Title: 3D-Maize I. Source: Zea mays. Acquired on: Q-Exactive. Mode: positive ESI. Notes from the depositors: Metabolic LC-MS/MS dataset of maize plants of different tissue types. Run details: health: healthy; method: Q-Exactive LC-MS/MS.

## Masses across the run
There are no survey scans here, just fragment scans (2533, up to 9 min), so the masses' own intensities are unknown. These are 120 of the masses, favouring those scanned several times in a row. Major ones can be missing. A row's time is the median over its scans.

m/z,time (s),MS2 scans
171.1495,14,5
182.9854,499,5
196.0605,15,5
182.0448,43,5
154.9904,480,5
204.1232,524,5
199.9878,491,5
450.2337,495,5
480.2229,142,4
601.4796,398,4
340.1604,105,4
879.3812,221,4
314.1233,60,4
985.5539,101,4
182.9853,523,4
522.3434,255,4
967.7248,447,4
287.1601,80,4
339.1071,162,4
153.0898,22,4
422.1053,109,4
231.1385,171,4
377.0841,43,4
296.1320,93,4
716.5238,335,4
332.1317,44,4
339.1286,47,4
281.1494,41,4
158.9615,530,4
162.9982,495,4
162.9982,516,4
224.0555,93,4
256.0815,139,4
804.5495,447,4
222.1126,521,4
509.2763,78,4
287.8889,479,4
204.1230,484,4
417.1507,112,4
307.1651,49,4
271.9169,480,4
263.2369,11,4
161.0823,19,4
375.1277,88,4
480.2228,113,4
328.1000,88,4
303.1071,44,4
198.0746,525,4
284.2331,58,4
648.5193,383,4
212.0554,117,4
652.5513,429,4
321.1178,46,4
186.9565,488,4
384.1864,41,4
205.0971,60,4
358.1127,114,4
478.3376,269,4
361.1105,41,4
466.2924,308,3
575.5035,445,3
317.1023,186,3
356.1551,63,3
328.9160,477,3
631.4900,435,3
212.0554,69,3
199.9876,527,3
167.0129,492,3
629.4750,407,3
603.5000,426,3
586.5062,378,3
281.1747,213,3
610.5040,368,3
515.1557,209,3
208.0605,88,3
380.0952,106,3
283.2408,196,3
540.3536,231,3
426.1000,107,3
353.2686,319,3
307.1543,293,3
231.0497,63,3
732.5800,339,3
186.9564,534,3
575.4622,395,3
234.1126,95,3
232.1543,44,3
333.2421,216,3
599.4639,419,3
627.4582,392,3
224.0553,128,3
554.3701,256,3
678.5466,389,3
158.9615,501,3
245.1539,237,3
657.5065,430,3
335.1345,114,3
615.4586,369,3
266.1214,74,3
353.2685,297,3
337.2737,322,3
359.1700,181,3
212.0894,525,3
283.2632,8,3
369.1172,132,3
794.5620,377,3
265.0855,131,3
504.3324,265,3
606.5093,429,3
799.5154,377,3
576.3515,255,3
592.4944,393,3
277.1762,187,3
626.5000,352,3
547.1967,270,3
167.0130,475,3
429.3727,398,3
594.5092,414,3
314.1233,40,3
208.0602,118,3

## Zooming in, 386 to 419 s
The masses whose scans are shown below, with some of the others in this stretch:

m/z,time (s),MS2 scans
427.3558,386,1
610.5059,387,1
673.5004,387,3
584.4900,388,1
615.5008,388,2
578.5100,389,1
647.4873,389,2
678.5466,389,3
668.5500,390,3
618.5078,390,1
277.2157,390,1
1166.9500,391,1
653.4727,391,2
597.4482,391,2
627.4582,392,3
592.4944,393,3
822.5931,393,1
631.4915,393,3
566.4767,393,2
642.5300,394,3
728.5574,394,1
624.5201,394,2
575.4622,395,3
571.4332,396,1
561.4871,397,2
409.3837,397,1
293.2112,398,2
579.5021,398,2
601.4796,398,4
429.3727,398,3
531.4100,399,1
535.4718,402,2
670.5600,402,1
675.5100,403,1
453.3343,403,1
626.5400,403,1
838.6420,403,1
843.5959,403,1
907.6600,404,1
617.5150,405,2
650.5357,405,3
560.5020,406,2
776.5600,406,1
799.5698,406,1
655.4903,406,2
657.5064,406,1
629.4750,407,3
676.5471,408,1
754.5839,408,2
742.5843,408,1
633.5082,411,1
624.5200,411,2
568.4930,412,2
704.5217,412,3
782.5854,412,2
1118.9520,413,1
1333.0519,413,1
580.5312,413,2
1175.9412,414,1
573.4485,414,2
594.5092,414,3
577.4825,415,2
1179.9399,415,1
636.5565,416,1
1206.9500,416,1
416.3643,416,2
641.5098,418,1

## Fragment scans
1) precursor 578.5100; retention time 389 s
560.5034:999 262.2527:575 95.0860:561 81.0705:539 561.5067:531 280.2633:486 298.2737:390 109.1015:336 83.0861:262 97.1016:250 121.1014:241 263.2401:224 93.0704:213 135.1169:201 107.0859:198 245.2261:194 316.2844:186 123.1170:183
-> Likely formula C36H67NO4 ([M+H]+, ion C36H68NO4+). (p = 0.95).
Peaks:
81.0705 C6H9+
83.0861 C6H11+
93.0704 C7H9+
95.0860 C7H11+
97.1016 C7H13+
107.0859 C8H11+
109.1015 C8H13+
121.1014 C9H13+
123.1170 C9H15+
135.1169 C10H15+
245.2261 C18H29+
262.2527 C18H32N+
280.2633 C18H34NO+
298.2737 C18H36NO2+
316.2844 C18H38NO3+
560.5034 C36H66NO3+

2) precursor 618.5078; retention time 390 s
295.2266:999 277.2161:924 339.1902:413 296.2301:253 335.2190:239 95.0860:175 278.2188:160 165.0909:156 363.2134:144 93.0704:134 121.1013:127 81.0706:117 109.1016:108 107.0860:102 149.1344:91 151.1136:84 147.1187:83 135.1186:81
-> Ion formula probably C38H68NO5+. (p = 0.87).
Peaks:
81.0706 C6H9+
93.0704 C7H9+
95.0860 C7H11+
107.0860 C8H11+
109.1016 C8H13+
121.1013 C9H13+
165.0909 C10H13O2+
277.2161 C18H29O2+
295.2266 C18H31O3+

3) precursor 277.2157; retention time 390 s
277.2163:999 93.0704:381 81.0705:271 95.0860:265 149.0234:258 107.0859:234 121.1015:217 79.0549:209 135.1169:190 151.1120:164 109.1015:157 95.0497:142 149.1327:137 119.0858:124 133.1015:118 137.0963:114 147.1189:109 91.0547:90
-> Ion formula C18H29O2+; adduct and structure open. (p = 1.00).
Peaks:
79.0549 C6H7+
81.0705 C6H9+
91.0547 C7H7+
93.0704 C7H9+
95.0497 C6H7O+
95.0860 C7H11+
107.0859 C8H11+
109.1015 C8H13+
119.0858 C9H11+
121.1015 C9H13+
133.1015 C10H13+
135.1169 C10H15+
137.0963 C9H13O+
149.1327 C11H17+
151.1120 C10H15O+
277.2163 C18H29O2+ (precursor)

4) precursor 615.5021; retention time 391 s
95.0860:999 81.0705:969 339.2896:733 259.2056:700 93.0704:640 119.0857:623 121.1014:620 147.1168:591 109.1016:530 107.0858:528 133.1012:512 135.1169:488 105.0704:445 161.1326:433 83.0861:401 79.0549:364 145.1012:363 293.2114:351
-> Ion formula probably C39H67O5+.
Peaks:
79.0549 C6H7+
81.0705 C6H9+
83.0861 C6H11+
93.0704 C7H9+
95.0860 C7H11+
105.0704 C8H9+
107.0858 C8H11+
109.1016 C8H13+
119.0857 C9H11+
121.1014 C9H13+
133.1012 C10H13+
135.1169 C10H15+
145.1012 C11H13+
147.1168 C11H15+
161.1326 C12H17+
259.2056 C18H27O+
293.2114 C18H29O3+
339.2896 C21H39O3+

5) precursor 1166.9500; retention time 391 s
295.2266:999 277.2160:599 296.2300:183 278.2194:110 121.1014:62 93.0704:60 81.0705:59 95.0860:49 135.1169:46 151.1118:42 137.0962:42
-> Likely formula C36H62O5 ([2M+NH4]+, ion C72H128NO10+). Another ion of the same compound would help confirm this. (p = 0.75).
Peaks:
81.0705 C6H9+
93.0704 C7H9+
95.0860 C7H11+
121.1014 C9H13+
135.1169 C10H15+
137.0962 C9H13O+
151.1118 C10H15O+
277.2160 C18H29O2+
295.2266 C18H31O3+

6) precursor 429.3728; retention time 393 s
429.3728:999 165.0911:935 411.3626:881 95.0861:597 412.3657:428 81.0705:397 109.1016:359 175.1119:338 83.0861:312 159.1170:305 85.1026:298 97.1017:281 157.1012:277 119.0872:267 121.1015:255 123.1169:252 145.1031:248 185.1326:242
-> Likely formula C29H48O2 ([M+H]+, ion C29H49O2+). (p = 0.93).
Peaks:
81.0705 C6H9+
83.0861 C6H11+
95.0861 C7H11+
97.1017 C7H13+
109.1016 C8H13+
121.1015 C9H13+
123.1169 C9H15+
157.1012 C12H13+
159.1170 C12H15+
165.0911 C10H13O2+
175.1119 C12H15O+
185.1326 C14H17+
411.3626 C29H47O+
429.3728 C29H49O2+ (precursor)
Ranked candidates for C29H48O2 [M+H]+:
6alpha-hydroxystigmast-4-en-3-one, CCC(CCC(C)C1CCC2C3CC(O)C4=CC(=O)CCC4(C)C3CCC12C)C(C)C (37%)
CCC(CCC(C)C1CCC2C3C(=O)C=C4CC(O)CCC4(C)C3CCC12C)C(C)C (17%)
CC(C)CCCC(C)C1CCC2C3CC=C4C(C)(C)C(O)C(=O)CC4(C)C3CCC12C (3%)
other (43%)

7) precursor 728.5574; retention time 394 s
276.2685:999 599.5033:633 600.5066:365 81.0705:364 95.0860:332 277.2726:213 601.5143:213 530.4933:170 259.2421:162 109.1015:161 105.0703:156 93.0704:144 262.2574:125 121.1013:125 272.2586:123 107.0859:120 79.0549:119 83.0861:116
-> Ion formula probably C41H79NO7P+. (p = 0.56).
Peaks:
79.0549 C6H7+
81.0705 C6H9+
83.0861 C6H11+
93.0704 C7H9+
95.0860 C7H11+
105.0703 C8H9+
107.0859 C8H11+
109.1015 C8H13+
121.1013 C9H13+
259.2421 C19H31+
272.2586 C16H34NO2+
276.2685 C19H34N+
530.4933 C35H64NO2+
599.5033 C39H67O4+

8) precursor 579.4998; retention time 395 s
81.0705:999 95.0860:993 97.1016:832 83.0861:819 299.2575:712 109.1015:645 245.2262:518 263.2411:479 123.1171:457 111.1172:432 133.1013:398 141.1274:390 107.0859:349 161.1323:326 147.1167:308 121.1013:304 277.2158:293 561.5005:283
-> Formula candidates: C36H67O5+, score 0.64. Under C36H67O5+: assigned ions: 299.2575 C18H35O3+, 277.2158 C18H29O2+, 245.2262 C18H29+, 161.1323 C12H17+, 147.1167 C11H15+, 141.1274 C9H17O+, 133.1013 C10H13+, 123.1171 C9H15+, 121.1013 C9H13+, 111.1172 C8H15+, 109.1015 C8H13+, 107.0859 C8H11+, 97.1016 C7H13+, 95.0860 C7H11+, 83.0861 C6H11+, 81.0705 C6H9+.

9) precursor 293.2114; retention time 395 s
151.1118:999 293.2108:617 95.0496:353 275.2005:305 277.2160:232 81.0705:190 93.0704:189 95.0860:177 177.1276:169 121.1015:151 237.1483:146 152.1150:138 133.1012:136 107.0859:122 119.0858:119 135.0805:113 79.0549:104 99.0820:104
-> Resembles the [M+H-H2O]+ spectrum of FA 18:3;O (m/z 277.2162); the precursor differs by +O. Ion formula C18H29O3+. The scaffold is a hypothesis.
Peaks:
79.0549 C6H7+
81.0705 C6H9+
93.0704 C7H9+
95.0496 C6H7O+
95.0860 C7H11+
107.0859 C8H11+
119.0858 C9H11+
121.1015 C9H13+
133.1012 C10H13+
135.0805 C9H11O+
151.1118 C10H15O+
177.1276 C12H17O+
237.1483 C14H21O3+
275.2005 C18H27O2+
293.2108 C18H29O3+ (precursor)

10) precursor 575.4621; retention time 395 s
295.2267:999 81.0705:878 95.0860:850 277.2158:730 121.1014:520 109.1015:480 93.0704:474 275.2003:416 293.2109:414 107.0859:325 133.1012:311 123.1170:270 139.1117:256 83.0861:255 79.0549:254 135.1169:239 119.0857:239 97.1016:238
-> Ion formula probably C34H64NaO5+. This scan alone may not settle the call. (p = 0.69).
Peaks:
79.0549 C6H7+
81.0705 C6H9+
83.0861 C6H11+
93.0704 C7H9+
95.0860 C7H11+
97.1016 C7H13+
107.0859 C8H11+
109.1015 C8H13+
119.0857 C9H11+
121.1014 C9H13+
123.1170 C9H15+
133.1012 C10H13+
135.1169 C10H15+
139.1117 C9H15O+
275.2003 C18H27O2+
295.2267 C18H31O3+

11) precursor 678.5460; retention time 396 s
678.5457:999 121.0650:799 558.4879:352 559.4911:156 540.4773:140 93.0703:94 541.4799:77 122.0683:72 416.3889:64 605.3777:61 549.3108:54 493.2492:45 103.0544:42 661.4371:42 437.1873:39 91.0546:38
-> Formula candidates: C44H72NO4+, score 0.70. Under C44H72NO4+: fragments: 558.4879 C36H64NO3+, 541.4799 C40H61+, 540.4773 C36H62NO2+, 416.3889 C28H50NO+, 121.0650 C8H9O+, 103.0544 C8H7+, 93.0703 C7H9+, 91.0546 C7H7+.

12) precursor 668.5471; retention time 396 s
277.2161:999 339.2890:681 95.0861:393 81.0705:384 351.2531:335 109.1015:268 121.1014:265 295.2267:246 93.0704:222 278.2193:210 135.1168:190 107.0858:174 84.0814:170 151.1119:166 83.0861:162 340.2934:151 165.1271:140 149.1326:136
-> Ion formula probably C39H74NO7+.
Peaks:
81.0705 C6H9+
83.0861 C6H11+
93.0704 C7H9+
95.0861 C7H11+
107.0858 C8H11+
109.1015 C8H13+
121.1014 C9H13+
135.1168 C10H15+
149.1326 C11H17+
151.1119 C10H15O+
165.1271 C11H17O+
277.2161 C18H29O2+
295.2267 C18H31O3+
339.2890 C21H39O3+
351.2531 C21H35O4+

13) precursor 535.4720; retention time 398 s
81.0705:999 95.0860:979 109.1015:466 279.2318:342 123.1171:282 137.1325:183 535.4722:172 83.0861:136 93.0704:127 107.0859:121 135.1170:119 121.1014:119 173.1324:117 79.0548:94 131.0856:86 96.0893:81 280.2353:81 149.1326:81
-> Ion formula C34H63O4+; adduct and structure open. (p = 0.92).
Peaks:
79.0548 C6H7+
81.0705 C6H9+
83.0861 C6H11+
93.0704 C7H9+
95.0860 C7H11+
107.0859 C8H11+
109.1015 C8H13+
121.1014 C9H13+
123.1171 C9H15+
131.0856 C10H11+
135.1170 C10H15+
137.1325 C10H17+
149.1326 C11H17+
173.1324 C13H17+
279.2318 C18H31O2+
535.4722 C34H63O4+ (precursor)

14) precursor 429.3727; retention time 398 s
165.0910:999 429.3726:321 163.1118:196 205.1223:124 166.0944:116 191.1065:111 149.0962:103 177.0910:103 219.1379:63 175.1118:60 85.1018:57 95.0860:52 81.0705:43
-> Ion formula C29H49O2+; adduct and structure open. (p = 0.98). Class: Prenol lipids.
Peaks:
81.0705 C6H9+
85.1018 C6H13+
95.0860 C7H11+
149.0962 C10H13O+
163.1118 C11H15O+
165.0910 C10H13O2+
175.1118 C12H15O+
177.0910 C11H13O2+
191.1065 C12H15O2+
205.1223 C13H17O2+
219.1379 C14H19O2+
429.3726 C29H49O2+ (precursor)

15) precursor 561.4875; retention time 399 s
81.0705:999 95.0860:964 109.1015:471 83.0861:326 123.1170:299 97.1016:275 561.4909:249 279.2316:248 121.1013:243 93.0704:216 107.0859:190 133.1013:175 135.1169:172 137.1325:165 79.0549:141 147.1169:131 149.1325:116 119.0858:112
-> Ion formula C36H65O4+; adduct and structure open. (p = 0.99). Class: Fatty Acyls.
Peaks:
79.0549 C6H7+
81.0705 C6H9+
83.0861 C6H11+
93.0704 C7H9+
95.0860 C7H11+
97.1016 C7H13+
107.0859 C8H11+
109.1015 C8H13+
119.0858 C9H11+
121.1013 C9H13+
123.1170 C9H15+
133.1013 C10H13+
135.1169 C10H15+
137.1325 C10H17+
147.1169 C11H15+
149.1325 C11H17+
279.2316 C18H31O2+
561.4909 C36H65O4+ (precursor)

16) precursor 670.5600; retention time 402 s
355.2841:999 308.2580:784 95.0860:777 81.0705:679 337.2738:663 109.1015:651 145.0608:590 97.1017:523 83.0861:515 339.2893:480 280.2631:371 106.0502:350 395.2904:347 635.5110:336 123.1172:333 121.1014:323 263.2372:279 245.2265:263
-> Ion formula probably C39H76NO7+. (p = 0.58).
Peaks:
81.0705 C6H9+
83.0861 C6H11+
95.0860 C7H11+
97.1017 C7H13+
109.1015 C8H13+
121.1014 C9H13+
123.1172 C9H15+
245.2265 C18H29+
263.2372 C18H31O+
280.2631 C18H34NO+
308.2580 C19H34NO2+
337.2738 C21H37O3+
339.2893 C21H39O3+
355.2841 C21H39O4+

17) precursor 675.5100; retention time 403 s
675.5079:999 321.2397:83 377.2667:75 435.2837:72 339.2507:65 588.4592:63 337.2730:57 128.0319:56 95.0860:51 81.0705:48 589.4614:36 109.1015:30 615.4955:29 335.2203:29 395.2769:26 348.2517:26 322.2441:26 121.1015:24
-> Small ions: 121.1015 C9H13+, 109.1015 C8H13+, 95.0860 C7H11+, 81.0705 C6H9+.

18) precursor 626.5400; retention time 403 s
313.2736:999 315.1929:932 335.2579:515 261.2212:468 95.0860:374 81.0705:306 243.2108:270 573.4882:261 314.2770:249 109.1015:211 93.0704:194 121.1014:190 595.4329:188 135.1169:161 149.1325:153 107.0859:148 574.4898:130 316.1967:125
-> Small ions: 149.1325 C11H17+, 135.1169 C10H15+, 121.1014 C9H13+, 109.1015 C8H13+, 107.0859 C8H11+, 95.0860 C7H11+, 93.0704 C7H9+, 81.0705 C6H9+.

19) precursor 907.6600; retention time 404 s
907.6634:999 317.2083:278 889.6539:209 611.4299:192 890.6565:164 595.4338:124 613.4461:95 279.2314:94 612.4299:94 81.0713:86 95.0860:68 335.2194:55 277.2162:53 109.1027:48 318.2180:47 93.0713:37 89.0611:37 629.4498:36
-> Precursor loses H2O to 889.6539. Small ions: 95.0860 C7H11+.

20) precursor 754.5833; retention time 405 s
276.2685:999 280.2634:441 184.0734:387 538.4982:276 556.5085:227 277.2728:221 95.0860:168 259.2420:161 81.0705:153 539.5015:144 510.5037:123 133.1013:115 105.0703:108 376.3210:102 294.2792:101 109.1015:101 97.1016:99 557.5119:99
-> Small ions: 133.1013 C10H13+, 109.1015 C8H13+, 105.0703 C8H9+, 97.1016 C7H13+, 95.0860 C7H11+, 81.0705 C6H9+.

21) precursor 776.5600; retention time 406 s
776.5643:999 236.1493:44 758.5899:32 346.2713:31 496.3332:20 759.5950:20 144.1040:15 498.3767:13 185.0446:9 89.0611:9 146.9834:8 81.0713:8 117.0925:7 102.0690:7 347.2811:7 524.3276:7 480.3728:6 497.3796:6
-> Ion formula C45H79NO7P+; adduct and structure open. This scan alone may not settle the call.

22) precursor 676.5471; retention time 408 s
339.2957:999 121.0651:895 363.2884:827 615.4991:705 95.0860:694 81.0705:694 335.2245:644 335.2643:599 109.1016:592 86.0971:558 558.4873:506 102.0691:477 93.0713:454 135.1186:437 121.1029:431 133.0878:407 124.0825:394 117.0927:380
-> Small ions: 121.0651 C8H9O+, 109.1016 C8H13+, 95.0860 C7H11+, 86.0971 C5H12N+, 81.0705 C6H9+. Commonly read as 86.0971 (leucine or isoleucine immonium), though other structures fit.

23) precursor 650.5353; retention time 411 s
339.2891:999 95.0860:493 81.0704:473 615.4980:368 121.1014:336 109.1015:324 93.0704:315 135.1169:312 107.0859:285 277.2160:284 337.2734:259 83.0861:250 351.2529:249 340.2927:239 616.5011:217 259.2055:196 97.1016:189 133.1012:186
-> Ion formula probably C39H72NO6+.
Peaks:
81.0704 C6H9+
83.0861 C6H11+
93.0704 C7H9+
95.0860 C7H11+
97.1016 C7H13+
107.0859 C8H11+
109.1015 C8H13+
121.1014 C9H13+
133.1012 C10H13+
135.1169 C10H15+
259.2055 C18H27O+
277.2160 C18H29O2+
337.2734 C21H37O3+
339.2891 C21H39O3+
351.2529 C21H35O4+
615.4980 C39H67O5+

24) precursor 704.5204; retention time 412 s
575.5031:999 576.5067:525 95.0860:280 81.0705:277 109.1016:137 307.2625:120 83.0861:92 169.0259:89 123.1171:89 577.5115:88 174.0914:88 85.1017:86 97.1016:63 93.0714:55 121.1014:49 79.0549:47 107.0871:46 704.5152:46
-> Likely formula C38H71O8P ([M+NH4]+, ion C38H75NO8P+). (p = 0.96). Class: Glycerophospholipids.
Peaks:
79.0549 C6H7+
81.0705 C6H9+
83.0861 C6H11+
85.1017 C6H13+
95.0860 C7H11+
97.1016 C7H13+
109.1016 C8H13+
121.1014 C9H13+
123.1171 C9H15+
169.0259 C4H10O5P+
174.0914 C11H12NO+
307.2625 C20H35O2+
575.5031 C37H67O4+

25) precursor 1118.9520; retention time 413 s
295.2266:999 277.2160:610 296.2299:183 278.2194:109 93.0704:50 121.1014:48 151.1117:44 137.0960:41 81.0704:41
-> Ion formula probably C68H128NO10+.
Peaks:
81.0704 C6H9+
93.0704 C7H9+
121.1014 C9H13+
137.0960 C9H13O+
151.1117 C10H15O+
277.2160 C18H29O2+
295.2266 C18H31O3+

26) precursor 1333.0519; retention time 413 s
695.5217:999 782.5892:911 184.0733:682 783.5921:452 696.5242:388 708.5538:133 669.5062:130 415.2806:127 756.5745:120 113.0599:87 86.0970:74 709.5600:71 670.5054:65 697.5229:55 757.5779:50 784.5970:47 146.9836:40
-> Small ions: 113.0599 C6H9O2+, 86.0970 C5H12N+.

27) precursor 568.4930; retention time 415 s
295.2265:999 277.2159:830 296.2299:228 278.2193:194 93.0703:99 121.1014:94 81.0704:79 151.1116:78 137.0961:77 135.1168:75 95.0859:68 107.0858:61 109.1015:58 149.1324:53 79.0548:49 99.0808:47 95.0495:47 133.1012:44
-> Likely formula C34H62O5 ([M+NH4]+, ion C34H66NO5+). (p = 0.81).
Peaks:
79.0548 C6H7+
81.0704 C6H9+
93.0703 C7H9+
95.0495 C6H7O+
95.0859 C7H11+
99.0808 C6H11O+
107.0858 C8H11+
109.1015 C8H13+
121.1014 C9H13+
133.1012 C10H13+
135.1168 C10H15+
137.0961 C9H13O+
149.1324 C11H17+
151.1116 C10H15O+
277.2159 C18H29O2+
295.2265 C18H31O3+

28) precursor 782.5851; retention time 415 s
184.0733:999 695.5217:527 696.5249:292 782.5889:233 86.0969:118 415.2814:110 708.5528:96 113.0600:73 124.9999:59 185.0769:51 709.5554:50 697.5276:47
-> Small ions: 113.0600 C6H9O2+, 86.0969 C5H12N+.

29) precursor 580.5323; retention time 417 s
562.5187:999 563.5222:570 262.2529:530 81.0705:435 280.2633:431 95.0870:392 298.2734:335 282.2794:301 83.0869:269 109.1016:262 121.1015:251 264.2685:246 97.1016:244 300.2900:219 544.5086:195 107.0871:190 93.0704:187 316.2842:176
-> Likely formula C36H69NO4 ([M+H]+, ion C36H70NO4+). (p = 0.98).
Peaks:
81.0705 C6H9+
93.0704 C7H9+
97.1016 C7H13+
109.1016 C8H13+
121.1015 C9H13+
262.2529 C18H32N+
264.2685 C18H34N+
280.2633 C18H34NO+
282.2794 C18H36NO+
298.2734 C18H36NO2+
300.2900 C18H38NO2+
316.2842 C18H38NO3+
544.5086 C36H66NO2+
562.5187 C36H68NO3+

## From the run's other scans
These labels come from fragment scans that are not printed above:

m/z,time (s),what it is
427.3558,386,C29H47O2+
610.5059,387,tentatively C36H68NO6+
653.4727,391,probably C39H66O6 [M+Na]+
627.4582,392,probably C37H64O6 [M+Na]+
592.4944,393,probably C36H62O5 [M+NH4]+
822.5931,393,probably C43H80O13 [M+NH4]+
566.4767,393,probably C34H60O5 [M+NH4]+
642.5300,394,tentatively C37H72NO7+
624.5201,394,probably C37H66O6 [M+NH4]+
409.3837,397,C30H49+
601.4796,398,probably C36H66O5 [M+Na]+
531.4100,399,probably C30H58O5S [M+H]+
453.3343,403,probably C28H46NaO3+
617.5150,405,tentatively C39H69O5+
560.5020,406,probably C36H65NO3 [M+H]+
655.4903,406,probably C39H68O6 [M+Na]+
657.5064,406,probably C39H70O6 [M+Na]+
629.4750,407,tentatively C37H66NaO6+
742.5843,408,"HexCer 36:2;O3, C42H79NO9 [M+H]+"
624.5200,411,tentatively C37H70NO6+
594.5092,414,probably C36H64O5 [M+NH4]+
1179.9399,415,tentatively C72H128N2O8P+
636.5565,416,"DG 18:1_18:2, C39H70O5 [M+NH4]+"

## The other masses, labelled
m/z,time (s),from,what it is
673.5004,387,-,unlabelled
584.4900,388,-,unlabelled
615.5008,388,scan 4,tentatively C39H67O5+
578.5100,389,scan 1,probably C36H67NO4 [M+H]+
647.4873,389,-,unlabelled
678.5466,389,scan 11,unlabelled
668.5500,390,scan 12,tentatively C39H74NO7+
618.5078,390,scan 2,tentatively C38H68NO5+
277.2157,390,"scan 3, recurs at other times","C18H29O2+ (perhaps background, or a peak's tail)"
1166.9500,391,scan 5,probably C36H62O5 [2M+NH4]+
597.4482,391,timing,probably [M+Na]+ of the molecule that gives 592.4944 (C36H62O5)
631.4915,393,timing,probably [M+H]+ of the molecule that gives 653.4727 (C39H66O6)
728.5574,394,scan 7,tentatively C41H79NO7P+
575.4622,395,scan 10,tentatively C34H64NaO5+
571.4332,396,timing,probably [M+Na]+ of the molecule that gives 566.4767 (C34H60O5)
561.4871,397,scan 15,C36H65O4+
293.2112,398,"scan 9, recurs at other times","C18H29O3+ (perhaps background, or a peak's tail)"
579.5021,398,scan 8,unlabelled
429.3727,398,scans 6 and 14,probably C29H48O2 [M+H]+
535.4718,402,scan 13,C34H63O4+
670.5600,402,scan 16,tentatively C39H76NO7+
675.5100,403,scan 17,unlabelled
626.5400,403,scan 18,unlabelled
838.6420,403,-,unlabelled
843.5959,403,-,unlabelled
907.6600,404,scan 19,unlabelled
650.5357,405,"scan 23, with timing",probably [M+NH4]+ of the molecule that gives 655.4903 (C39H68O6)
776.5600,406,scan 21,probably C45H79NO7P+
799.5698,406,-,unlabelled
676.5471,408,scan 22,unlabelled
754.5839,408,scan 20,unlabelled
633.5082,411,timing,probably [M+H]+ of the molecule that gives 655.4903 (C39H68O6)
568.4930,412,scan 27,probably C34H62O5 [M+NH4]+
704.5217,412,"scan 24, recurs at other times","probably C38H71O8P [M+NH4]+ (perhaps background, or a peak's tail)"
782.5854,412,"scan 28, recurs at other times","unlabelled (perhaps background, or a peak's tail)"
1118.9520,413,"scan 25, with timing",probably [2M+NH4]+ of the molecule that gives 568.4930 (C34H62O5)
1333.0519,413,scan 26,unlabelled
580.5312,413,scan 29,probably C36H69NO4 [M+H]+
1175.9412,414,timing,probably [2M+Na]+ of the molecule that gives 594.5092 (C36H64O5)
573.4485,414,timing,probably [M+Na]+ of the molecule that gives 568.4930 (C34H62O5)
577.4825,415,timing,probably [M+H]+ of the molecule that gives 594.5092 (C36H64O5)
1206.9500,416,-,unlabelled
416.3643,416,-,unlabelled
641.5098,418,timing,probably [M+Na]+ of the molecule that gives 636.5565 (DG 18:1_18:2)

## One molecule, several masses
- At 391 s, 2 masses probably come from one molecule, C39H66O6: 653.4727 [M+Na]+ and 631.4915 [M+H]+.
- At 393 s, 2 masses probably come from one molecule, C36H62O5: 592.4944 [M+NH4]+ and 597.4482 [M+Na]+.
- At 393 s, 2 masses probably come from one molecule, C34H60O5: 566.4767 [M+NH4]+ and 571.4332 [M+Na]+.
- At 406 s, 3 masses probably come from one molecule, C39H68O6: 655.4903 [M+Na]+, 633.5082 [M+H]+ and 650.5357 [M+NH4]+.
- At 412 s, 3 masses probably come from one molecule, C34H62O5: 568.4930 [M+NH4]+, 573.4485 [M+Na]+ and 1118.9520 [2M+NH4]+.
- At 414 s, 3 masses probably come from one molecule, C36H64O5: 594.5092 [M+NH4]+, 577.4825 [M+H]+ and 1175.9412 [2M+Na]+.
- At 416 s, 2 masses probably come from one molecule, DG 18:1_18:2 (C39H70O5): 636.5565 [M+NH4]+ and 641.5098 [M+Na]+.